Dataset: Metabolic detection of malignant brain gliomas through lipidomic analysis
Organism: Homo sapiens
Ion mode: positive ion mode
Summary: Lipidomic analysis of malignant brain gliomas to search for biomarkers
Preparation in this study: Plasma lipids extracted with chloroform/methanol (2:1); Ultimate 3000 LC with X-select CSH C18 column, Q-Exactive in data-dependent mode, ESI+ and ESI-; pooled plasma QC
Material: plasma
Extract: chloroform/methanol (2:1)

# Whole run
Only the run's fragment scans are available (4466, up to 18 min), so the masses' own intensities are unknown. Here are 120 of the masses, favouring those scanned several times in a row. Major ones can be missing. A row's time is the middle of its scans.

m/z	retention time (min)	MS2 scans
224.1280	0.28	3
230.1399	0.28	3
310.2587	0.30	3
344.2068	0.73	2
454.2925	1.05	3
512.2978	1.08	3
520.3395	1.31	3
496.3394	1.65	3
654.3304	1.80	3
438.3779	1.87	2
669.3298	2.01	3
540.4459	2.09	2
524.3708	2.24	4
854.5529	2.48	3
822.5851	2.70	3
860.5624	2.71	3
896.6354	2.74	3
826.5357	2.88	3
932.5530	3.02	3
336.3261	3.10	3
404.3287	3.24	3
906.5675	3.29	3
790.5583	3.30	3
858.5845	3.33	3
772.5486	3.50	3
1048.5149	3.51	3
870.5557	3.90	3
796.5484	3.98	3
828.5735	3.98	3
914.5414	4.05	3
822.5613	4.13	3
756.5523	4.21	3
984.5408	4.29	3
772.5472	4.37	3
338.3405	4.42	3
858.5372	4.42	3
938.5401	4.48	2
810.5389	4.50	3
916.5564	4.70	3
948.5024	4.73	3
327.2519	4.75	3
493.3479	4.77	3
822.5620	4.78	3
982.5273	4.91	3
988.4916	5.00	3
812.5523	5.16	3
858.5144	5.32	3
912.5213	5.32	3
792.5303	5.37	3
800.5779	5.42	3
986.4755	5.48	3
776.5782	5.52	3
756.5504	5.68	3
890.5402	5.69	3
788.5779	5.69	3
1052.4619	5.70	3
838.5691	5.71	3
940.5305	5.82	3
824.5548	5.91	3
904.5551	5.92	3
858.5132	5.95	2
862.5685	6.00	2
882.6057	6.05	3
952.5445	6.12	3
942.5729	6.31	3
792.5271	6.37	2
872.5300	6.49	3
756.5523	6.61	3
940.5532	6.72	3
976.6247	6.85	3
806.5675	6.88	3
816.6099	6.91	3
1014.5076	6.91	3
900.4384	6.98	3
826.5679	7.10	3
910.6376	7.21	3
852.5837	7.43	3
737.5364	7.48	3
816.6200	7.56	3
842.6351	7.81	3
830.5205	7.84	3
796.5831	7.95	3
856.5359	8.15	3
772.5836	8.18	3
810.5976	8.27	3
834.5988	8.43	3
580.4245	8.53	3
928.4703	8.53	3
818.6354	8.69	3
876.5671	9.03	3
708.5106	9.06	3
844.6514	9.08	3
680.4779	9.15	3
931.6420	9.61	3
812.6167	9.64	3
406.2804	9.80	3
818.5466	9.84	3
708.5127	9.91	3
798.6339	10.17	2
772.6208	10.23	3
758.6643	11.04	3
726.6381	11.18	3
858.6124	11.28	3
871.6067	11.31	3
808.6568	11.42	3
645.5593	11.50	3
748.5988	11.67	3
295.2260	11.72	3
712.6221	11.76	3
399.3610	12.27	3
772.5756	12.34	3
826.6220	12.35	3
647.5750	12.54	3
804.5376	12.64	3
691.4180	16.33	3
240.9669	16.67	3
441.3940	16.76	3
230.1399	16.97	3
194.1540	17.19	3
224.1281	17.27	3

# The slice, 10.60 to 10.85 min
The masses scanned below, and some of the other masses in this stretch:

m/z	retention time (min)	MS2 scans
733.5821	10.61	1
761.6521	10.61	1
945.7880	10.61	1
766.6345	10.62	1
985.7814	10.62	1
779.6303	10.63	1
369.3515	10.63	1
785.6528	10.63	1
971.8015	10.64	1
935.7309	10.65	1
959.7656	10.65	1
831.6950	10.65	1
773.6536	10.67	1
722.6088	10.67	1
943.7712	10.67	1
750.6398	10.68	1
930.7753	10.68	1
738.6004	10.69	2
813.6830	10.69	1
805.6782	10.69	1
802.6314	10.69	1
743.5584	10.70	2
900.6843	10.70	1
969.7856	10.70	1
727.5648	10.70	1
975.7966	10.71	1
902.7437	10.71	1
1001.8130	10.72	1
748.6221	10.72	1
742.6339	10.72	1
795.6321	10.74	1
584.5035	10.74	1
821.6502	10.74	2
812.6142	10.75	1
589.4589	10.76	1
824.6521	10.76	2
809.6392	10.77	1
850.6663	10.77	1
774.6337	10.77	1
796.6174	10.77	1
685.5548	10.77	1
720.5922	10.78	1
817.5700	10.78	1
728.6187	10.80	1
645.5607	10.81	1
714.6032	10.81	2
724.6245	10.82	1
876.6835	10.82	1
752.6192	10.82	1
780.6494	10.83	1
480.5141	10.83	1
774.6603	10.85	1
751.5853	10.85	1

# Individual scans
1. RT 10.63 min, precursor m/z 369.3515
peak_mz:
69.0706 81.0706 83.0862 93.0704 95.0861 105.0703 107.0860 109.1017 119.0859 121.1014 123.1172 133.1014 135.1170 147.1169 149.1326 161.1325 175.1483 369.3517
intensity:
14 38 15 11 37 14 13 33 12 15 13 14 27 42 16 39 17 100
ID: The ion is C27H45+. Estimated probability 1.00. Likely class: Steroids and steroid derivatives. May be an in-source fragment.
Annotated peaks: 369.3517 precursor; 175.1483 C13H19+; 161.1325 C12H17+; 149.1326 C11H17+; 147.1169 C11H15+; 135.1170 C10H15+; 133.1014 C10H13+; 123.1172 C9H15+; 121.1014 C9H13+; 119.0859 C9H11+; 109.1017 C8H13+; 107.0860 C8H11+; 105.0703 C8H9+; 95.0861 C7H11+; 93.0704 C7H9+; 83.0862 C6H11+; 81.0706 C6H9+; 69.0706 C5H9+

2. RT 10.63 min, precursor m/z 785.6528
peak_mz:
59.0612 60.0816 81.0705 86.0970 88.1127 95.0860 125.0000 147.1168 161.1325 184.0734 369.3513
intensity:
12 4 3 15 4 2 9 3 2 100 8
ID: Lipid: SM 40:2;O2 (C45H89N2O6P, [M+H]+).
Annotated peaks: 125.0000 C2H6O4P+; 88.1127 C5H14N+; 86.0970 C5H12N+; 60.0816 C3H10N+; 59.0612 C2H7N2+

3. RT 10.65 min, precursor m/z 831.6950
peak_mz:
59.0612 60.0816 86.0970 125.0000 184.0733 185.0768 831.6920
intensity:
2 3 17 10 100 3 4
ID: Tentative composition C47H96N2O7P+. Another ion of the same compound would help confirm this. Estimated probability 0.67.
Annotated peaks: 831.6920 precursor; 125.0000 C2H6O4P+; 86.0970 C5H12N+

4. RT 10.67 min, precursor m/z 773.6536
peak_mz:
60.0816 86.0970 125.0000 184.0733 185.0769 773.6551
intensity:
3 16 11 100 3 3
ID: SM 39:1;O2, C44H89N2O6P, [M+H]+; sphingomyelin by its class-specific fragments.
Annotated peaks: 773.6551 precursor; 125.0000 C2H6O4P+; 86.0970 C5H12N+

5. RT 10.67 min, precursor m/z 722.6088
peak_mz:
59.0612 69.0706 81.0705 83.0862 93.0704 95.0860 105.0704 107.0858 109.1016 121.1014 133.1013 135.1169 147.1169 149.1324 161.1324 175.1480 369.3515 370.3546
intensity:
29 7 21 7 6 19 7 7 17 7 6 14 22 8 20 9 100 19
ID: Probably CE 20:4;O2, C47H76O4, as [M+NH4]+. Estimated probability 0.88.
Annotated peaks: 369.3515 C27H45+; 175.1480 C13H19+; 161.1324 C12H17+; 149.1324 C11H17+; 147.1169 C11H15+; 135.1169 C10H15+; 133.1013 C10H13+; 121.1014 C9H13+; 109.1016 C8H13+; 107.0858 C8H11+; 105.0704 C8H9+; 95.0860 C7H11+; 93.0704 C7H9+; 83.0862 C6H11+; 81.0705 C6H9+; 69.0706 C5H9+

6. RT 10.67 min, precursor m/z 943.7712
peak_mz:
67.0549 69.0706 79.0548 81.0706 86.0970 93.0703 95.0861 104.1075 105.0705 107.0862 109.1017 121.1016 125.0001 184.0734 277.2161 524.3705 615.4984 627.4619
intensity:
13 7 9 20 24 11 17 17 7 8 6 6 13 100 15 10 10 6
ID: Low-mass fragments fit 121.1016 C9H13+, 109.1017 C8H13+, 107.0862 C8H11+, 105.0705 C8H9+, 104.1075 C5H14NO+, 95.0861 C7H11+, 93.0703 C7H9+, 86.0970 C5H12N+, 81.0706 C6H9+, 79.0548 C6H7+, 69.0706 C5H9+, 67.0549 C5H7+.

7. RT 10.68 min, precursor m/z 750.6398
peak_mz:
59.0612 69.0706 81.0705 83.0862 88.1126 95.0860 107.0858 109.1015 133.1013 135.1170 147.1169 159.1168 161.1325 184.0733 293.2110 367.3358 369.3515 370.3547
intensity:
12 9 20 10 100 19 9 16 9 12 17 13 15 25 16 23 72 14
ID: Tentative composition C49H84NO4+. Estimated probability 0.50.
Annotated peaks: 369.3515 C27H45+; 367.3358 C27H43+; 293.2110 C18H29O3+; 161.1325 C12H17+; 159.1168 C12H15+; 147.1169 C11H15+; 135.1170 C10H15+; 133.1013 C10H13+; 109.1015 C8H13+; 107.0858 C8H11+; 95.0860 C7H11+; 83.0862 C6H11+; 81.0705 C6H9+; 69.0706 C5H9+

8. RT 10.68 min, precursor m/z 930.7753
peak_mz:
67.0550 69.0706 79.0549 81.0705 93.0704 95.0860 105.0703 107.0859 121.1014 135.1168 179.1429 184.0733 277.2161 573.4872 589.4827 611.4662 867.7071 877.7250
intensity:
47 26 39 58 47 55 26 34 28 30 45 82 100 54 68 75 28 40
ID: Low-mass fragments fit 135.1168 C10H15+, 121.1014 C9H13+, 107.0859 C8H11+, 105.0703 C8H9+, 95.0860 C7H11+, 93.0704 C7H9+, 81.0705 C6H9+, 79.0549 C6H7+, 69.0706 C5H9+, 67.0550 C5H7+.

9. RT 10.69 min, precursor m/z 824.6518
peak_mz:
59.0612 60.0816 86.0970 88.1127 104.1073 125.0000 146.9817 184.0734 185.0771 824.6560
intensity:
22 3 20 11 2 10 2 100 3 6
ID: Likely formula C48H90NO7P ([M+H]+, ion C48H91NO7P+). Estimated probability 0.93. Likely class: Glycerophospholipids.
Annotated peaks: 824.6560 precursor; 125.0000 C2H6O4P+; 88.1127 C5H14N+; 86.0970 C5H12N+

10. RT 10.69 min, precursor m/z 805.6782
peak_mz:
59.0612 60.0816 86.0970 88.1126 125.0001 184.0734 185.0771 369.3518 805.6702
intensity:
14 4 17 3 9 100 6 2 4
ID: Tentative composition C45H94N2O7P+. Estimated probability 0.68.
Annotated peaks: 125.0001 C2H6O4P+; 86.0970 C5H12N+; 59.0612 C2H7N2+

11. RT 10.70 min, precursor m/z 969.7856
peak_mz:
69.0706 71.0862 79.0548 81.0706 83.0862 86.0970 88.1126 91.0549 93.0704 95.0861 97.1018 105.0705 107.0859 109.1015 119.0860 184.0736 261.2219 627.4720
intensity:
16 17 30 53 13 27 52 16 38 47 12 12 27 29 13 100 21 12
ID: Low-mass fragments fit 119.0860 C9H11+, 109.1015 C8H13+, 107.0859 C8H11+, 105.0705 C8H9+, 97.1018 C7H13+, 95.0861 C7H11+, 93.0704 C7H9+, 91.0549 C7H7+, 88.1126 C5H14N+, 86.0970 C5H12N+, 83.0862 C6H11+, 81.0706 C6H9+, 79.0548 C6H7+, 71.0862 C5H11+, 69.0706 C5H9+.

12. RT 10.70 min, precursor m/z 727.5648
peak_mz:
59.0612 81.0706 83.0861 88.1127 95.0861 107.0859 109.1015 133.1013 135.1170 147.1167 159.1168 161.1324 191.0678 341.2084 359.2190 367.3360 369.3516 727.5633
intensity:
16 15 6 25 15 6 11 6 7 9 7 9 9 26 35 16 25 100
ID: Elutes with scan 5, and the two masses fit one molecule, C47H76O4, as [M+NH4]+ there and [M+Na]+ here. From this scan alone: Low-mass fragments fit 159.1168 C12H15+, 135.1170 C10H15+, 133.1013 C10H13+, 109.1015 C8H13+, 107.0859 C8H11+, 95.0861 C7H11+, 88.1127 C5H14N+, 83.0861 C6H11+, 81.0706 C6H9+, 59.0612 C2H7N2+.

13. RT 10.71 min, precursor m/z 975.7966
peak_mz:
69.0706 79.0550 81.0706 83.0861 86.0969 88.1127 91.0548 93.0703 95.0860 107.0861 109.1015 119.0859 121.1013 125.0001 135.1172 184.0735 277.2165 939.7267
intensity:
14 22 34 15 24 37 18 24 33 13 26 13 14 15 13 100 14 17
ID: Low-mass fragments fit 135.1172 C10H15+, 121.1013 C9H13+, 119.0859 C9H11+, 109.1015 C8H13+, 107.0861 C8H11+, 95.0860 C7H11+, 93.0703 C7H9+, 91.0548 C7H7+, 88.1127 C5H14N+, 86.0969 C5H12N+, 83.0861 C6H11+, 81.0706 C6H9+, 79.0550 C6H7+, 69.0706 C5H9+.

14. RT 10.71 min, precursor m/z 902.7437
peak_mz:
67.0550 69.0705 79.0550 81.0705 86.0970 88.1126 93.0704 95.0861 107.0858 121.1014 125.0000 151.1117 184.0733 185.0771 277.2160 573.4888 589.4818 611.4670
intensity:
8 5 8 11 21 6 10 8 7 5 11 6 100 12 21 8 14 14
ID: Low-mass fragments fit 121.1014 C9H13+, 107.0858 C8H11+, 95.0861 C7H11+, 93.0704 C7H9+, 88.1126 C5H14N+, 86.0970 C5H12N+, 81.0705 C6H9+, 79.0550 C6H7+, 69.0705 C5H9+, 67.0550 C5H7+.

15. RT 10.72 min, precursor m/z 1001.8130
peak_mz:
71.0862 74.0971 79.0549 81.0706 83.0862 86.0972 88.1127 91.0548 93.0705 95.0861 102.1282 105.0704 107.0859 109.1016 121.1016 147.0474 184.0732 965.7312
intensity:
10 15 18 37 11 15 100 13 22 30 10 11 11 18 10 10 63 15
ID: Low-mass fragments fit 121.1016 C9H13+, 109.1016 C8H13+, 107.0859 C8H11+, 105.0704 C8H9+, 102.1282 C6H16N+, 95.0861 C7H11+, 93.0705 C7H9+, 91.0548 C7H7+, 88.1127 C5H14N+, 86.0972 C5H12N+, 83.0862 C6H11+, 81.0706 C6H9+, 79.0549 C6H7+, 74.0971 C4H12N+, 71.0862 C5H11+.

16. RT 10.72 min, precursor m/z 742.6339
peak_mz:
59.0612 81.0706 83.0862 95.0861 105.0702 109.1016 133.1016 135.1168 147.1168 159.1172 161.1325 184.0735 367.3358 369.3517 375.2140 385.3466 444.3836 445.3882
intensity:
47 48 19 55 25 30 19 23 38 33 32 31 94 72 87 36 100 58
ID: Formula candidates: C47H84NO5+, score 0.57. If C47H84NO5+: peaks explained: 445.3882 C26H53O5+, 444.3836 C29H50NO2+, 385.3466 C27H45O+, 369.3517 C27H45+, 367.3358 C27H43+, 161.1325 C12H17+, 159.1172 C12H15+, 147.1168 C11H15+, 135.1168 C10H15+, 133.1016 C10H13+, 109.1016 C8H13+, 105.0702 C8H9+, 95.0861 C7H11+, 83.0862 C6H11+, 81.0706 C6H9+.

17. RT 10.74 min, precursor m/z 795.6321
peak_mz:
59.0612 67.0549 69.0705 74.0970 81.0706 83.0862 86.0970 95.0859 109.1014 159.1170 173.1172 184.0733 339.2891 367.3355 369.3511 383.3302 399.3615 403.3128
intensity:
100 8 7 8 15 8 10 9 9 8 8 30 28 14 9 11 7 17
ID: Comes out with scan 4, and the two masses fit one molecule, C44H89N2O6P, as [M+H]+ there and [M+Na]+ here. The ion is then C44H89N2NaO6P+.
Annotated peaks: 159.1170 C12H15+; 109.1014 C8H13+; 95.0859 C7H11+; 86.0970 C5H12N+; 83.0862 C6H11+; 81.0706 C6H9+; 74.0970 C4H12N+; 69.0705 C5H9+; 67.0549 C5H7+; 59.0612 C2H7N2+

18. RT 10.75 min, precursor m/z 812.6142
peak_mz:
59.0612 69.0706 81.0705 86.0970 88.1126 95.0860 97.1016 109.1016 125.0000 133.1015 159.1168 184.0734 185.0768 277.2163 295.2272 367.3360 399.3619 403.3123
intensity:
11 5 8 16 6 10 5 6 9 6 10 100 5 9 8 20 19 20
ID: [M+H]+ of PC 38:3, C46H86NO8P (rule-based lipid annotation).
Annotated peaks: 399.3619 C28H47O+; 367.3360 C27H43+; 295.2272 C18H31O3+; 277.2163 C18H29O2+; 159.1168 C12H15+; 133.1015 C10H13+; 125.0000 C2H6O4P+; 109.1016 C8H13+; 97.1016 C7H13+; 95.0860 C7H11+; 88.1126 C5H14N+; 86.0970 C5H12N+; 81.0705 C6H9+; 69.0706 C5H9+

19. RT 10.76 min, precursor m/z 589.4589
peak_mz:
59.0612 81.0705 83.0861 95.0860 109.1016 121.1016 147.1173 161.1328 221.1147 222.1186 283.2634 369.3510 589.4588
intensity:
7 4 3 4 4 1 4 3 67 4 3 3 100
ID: A weak lead: CE 11:2;O, C38H62O3, [M+Na]+. Estimated probability 0.61.
Annotated peaks: 589.4588 precursor; 283.2634 C18H35O2+; 221.1147 C11H18NaO3+; 161.1328 C12H17+; 147.1173 C11H15+; 109.1016 C8H13+; 95.0860 C7H11+; 83.0861 C6H11+; 81.0705 C6H9+

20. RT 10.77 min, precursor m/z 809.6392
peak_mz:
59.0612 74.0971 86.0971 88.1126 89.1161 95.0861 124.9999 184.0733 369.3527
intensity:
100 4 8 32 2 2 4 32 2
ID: A weak lead: SM 40:2;O2, C45H89N2O6P, [M+Na]+. The selected precursor is its M+2 isotope peak. Estimated probability 0.56.

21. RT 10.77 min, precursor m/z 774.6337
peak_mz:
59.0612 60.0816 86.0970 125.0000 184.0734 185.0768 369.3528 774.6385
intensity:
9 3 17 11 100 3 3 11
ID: Lipid: PC O-36:1 (C44H88NO7P, [M+H]+).
Annotated peaks: 774.6385 precursor; 125.0000 C2H6O4P+; 86.0970 C5H12N+

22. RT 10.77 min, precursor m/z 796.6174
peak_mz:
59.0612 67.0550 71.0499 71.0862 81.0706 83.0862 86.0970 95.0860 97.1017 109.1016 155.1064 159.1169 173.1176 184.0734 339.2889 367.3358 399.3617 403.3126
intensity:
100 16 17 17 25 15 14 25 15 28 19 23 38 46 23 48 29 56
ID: Comes out with scan 21, and the two masses fit one molecule, C44H88NO7P, as [M+H]+ there and [M+Na]+ here. That would make the ion C44H88NNaO7P+.
Annotated peaks: 173.1176 C9H17O3+; 159.1169 C12H15+; 155.1064 C9H15O2+; 109.1016 C8H13+; 97.1017 C7H13+; 95.0860 C7H11+; 86.0970 C5H12N+; 83.0862 C6H11+; 81.0706 C6H9+; 71.0862 C5H11+; 71.0499 C4H7O+; 67.0550 C5H7+

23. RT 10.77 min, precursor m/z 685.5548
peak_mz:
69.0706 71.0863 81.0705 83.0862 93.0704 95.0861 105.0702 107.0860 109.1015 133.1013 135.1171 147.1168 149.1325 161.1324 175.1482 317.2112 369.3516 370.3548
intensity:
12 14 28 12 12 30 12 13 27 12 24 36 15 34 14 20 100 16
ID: Likely formula C45H74O3 ([M+Na]+, ion C45H74NaO3+). Another ion of the same compound would help confirm this. Estimated probability 0.80.
Annotated peaks: 175.1482 C13H19+; 161.1324 C12H17+; 149.1325 C11H17+; 147.1168 C11H15+; 135.1171 C10H15+; 133.1013 C10H13+; 109.1015 C8H13+; 107.0860 C8H11+; 105.0702 C8H9+; 95.0861 C7H11+; 93.0704 C7H9+; 83.0862 C6H11+; 81.0705 C6H9+; 71.0863 C5H11+; 69.0706 C5H9+

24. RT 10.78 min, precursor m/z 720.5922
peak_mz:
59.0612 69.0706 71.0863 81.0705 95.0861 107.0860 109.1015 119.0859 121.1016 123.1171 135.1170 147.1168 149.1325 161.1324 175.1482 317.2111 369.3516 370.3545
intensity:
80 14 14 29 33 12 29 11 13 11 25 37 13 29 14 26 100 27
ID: Tentative composition C45H79NNaO4+. Another ion of the same compound would help confirm this. Estimated probability 0.74.
Annotated peaks: 175.1482 C13H19+; 161.1324 C12H17+; 149.1325 C11H17+; 147.1168 C11H15+; 135.1170 C10H15+; 123.1171 C9H15+; 121.1016 C9H13+; 119.0859 C9H11+; 109.1015 C8H13+; 107.0860 C8H11+; 95.0861 C7H11+; 81.0705 C6H9+; 71.0863 C5H11+; 69.0706 C5H9+

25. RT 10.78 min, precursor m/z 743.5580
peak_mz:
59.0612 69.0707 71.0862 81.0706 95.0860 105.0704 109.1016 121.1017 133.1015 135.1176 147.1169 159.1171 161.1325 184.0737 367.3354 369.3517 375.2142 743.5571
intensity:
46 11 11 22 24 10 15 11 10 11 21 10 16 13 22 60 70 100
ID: Likely formula C47H76O5 ([M+Na]+, ion C47H76NaO5+). Estimated probability 0.84. Likely class: Steroids and steroid derivatives. Another ion of the same compound would help confirm this.
Annotated peaks: 743.5571 precursor; 161.1325 C12H17+; 159.1171 C12H15+; 147.1169 C11H15+; 135.1176 C10H15+; 133.1015 C10H13+; 121.1017 C9H13+; 109.1016 C8H13+; 105.0704 C8H9+; 95.0860 C7H11+; 81.0706 C6H9+; 71.0862 C5H11+; 69.0707 C5H9+

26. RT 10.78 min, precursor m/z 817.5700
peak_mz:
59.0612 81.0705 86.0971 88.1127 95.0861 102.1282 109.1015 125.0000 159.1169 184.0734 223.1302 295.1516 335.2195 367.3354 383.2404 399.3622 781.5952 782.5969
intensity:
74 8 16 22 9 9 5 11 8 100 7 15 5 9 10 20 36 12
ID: Mass differences fit HCl to 781.5952. Low-mass fragments fit 159.1169 C12H15+, 109.1015 C8H13+, 102.1282 C6H16N+, 95.0861 C7H11+, 88.1127 C5H14N+, 86.0971 C5H12N+, 81.0705 C6H9+, 59.0612 C2H7N2+.

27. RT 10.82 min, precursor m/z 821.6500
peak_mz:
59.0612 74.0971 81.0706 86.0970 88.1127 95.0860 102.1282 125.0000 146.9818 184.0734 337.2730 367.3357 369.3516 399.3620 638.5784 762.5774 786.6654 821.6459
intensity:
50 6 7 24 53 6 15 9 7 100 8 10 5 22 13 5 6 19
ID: Tentative composition C46H91N2NaO6P+. Estimated probability 0.59.
Annotated peaks: 821.6459 precursor; 762.5774 C43H82NNaO6P+ loss of C3H9N; 146.9818 C2H5NaO4P+; 102.1282 C6H16N+; 95.0860 C7H11+; 88.1127 C5H14N+; 86.0970 C5H12N+; 81.0706 C6H9+; 74.0971 C4H12N+; 59.0612 C2H7N2+

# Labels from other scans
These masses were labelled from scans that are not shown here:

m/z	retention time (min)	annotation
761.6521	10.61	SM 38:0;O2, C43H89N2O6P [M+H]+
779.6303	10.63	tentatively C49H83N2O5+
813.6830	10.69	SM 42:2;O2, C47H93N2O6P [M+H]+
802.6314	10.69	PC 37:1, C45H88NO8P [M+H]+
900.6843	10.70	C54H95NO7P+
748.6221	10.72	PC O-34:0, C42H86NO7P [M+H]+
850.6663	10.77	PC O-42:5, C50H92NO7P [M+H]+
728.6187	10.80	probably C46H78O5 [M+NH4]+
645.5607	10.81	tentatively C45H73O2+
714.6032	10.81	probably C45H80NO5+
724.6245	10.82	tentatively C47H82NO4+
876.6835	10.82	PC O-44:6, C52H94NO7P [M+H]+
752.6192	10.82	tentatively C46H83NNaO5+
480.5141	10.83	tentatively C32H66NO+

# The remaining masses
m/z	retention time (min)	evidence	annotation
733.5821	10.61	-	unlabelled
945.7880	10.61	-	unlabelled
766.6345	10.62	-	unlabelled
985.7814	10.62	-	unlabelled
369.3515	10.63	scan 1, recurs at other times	C27H45+ (perhaps background, or a peak's tail)
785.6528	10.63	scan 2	SM 40:2;O2, C45H89N2O6P [M+H]+
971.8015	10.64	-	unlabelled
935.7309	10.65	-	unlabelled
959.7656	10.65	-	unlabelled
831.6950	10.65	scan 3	tentatively C47H96N2O7P+
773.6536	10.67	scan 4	SM 39:1;O2, C44H89N2O6P [M+H]+
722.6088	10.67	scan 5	likely CE 20:4;O2, C47H76O4 [M+NH4]+
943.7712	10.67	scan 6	unlabelled
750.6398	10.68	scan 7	tentatively C49H84NO4+
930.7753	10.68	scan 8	unlabelled
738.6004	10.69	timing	probably [M+NH4]+ of the molecule that gives 743.5584 (C47H76O5)
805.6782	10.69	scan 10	tentatively C45H94N2O7P+
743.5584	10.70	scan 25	probably C47H76O5 [M+Na]+
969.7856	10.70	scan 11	unlabelled
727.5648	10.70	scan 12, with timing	probably [M+Na]+ of the molecule that gives 722.6088 (likely CE 20:4;O2)
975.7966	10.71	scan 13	unlabelled
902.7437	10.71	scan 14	unlabelled
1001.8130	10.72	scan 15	unlabelled
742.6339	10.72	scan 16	unlabelled
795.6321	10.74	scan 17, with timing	probably [M+Na]+ of the molecule that gives 773.6536 (SM 39:1;O2)
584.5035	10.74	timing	probably [M+NH4]+ of the molecule that gives 589.4589 (tentatively CE 11:2;O)
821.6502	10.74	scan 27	tentatively C46H91N2NaO6P+
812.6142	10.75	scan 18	PC 38:3, C46H86NO8P [M+H]+
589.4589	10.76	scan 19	tentatively CE 11:2;O, C38H62O3 [M+Na]+
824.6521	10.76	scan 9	probably C48H90NO7P [M+H]+
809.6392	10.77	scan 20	perhaps an isotope peak of C45H89N2NaO6P+
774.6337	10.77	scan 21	PC O-36:1, C44H88NO7P [M+H]+
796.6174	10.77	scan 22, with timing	probably [M+Na]+ of the molecule that gives 774.6337 (PC O-36:1)
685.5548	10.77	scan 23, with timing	probably C45H74O3 [M+Na]+, though it may just be [M+H-2H2O]+ of the molecule that gives 743.5584 (C47H76O5)
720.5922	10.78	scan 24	tentatively C45H79NNaO4+
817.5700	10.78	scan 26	unlabelled
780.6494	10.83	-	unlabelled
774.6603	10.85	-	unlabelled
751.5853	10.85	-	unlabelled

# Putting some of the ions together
- At 10.67 min, 2 masses probably come from one molecule, SM 39:1;O2 (C44H89N2O6P): 773.6536 [M+H]+ and 795.6321 [M+Na]+.
- At 10.67 min, 2 masses probably come from one molecule, likely CE 20:4;O2 (C47H76O4): 722.6088 [M+NH4]+ and 727.5648 [M+Na]+.
- At 10.70 min, 2 masses probably come from one molecule, C47H76O5: 743.5584 [M+Na]+ and 738.6004 [M+NH4]+.
- At 10.76 min, 2 masses probably come from one molecule, tentatively CE 11:2;O (C38H62O3): 589.4589 [M+Na]+ and 584.5035 [M+NH4]+.
- At 10.77 min, 2 masses probably come from one molecule, PC O-36:1 (C44H88NO7P): 774.6337 [M+H]+ and 796.6174 [M+Na]+.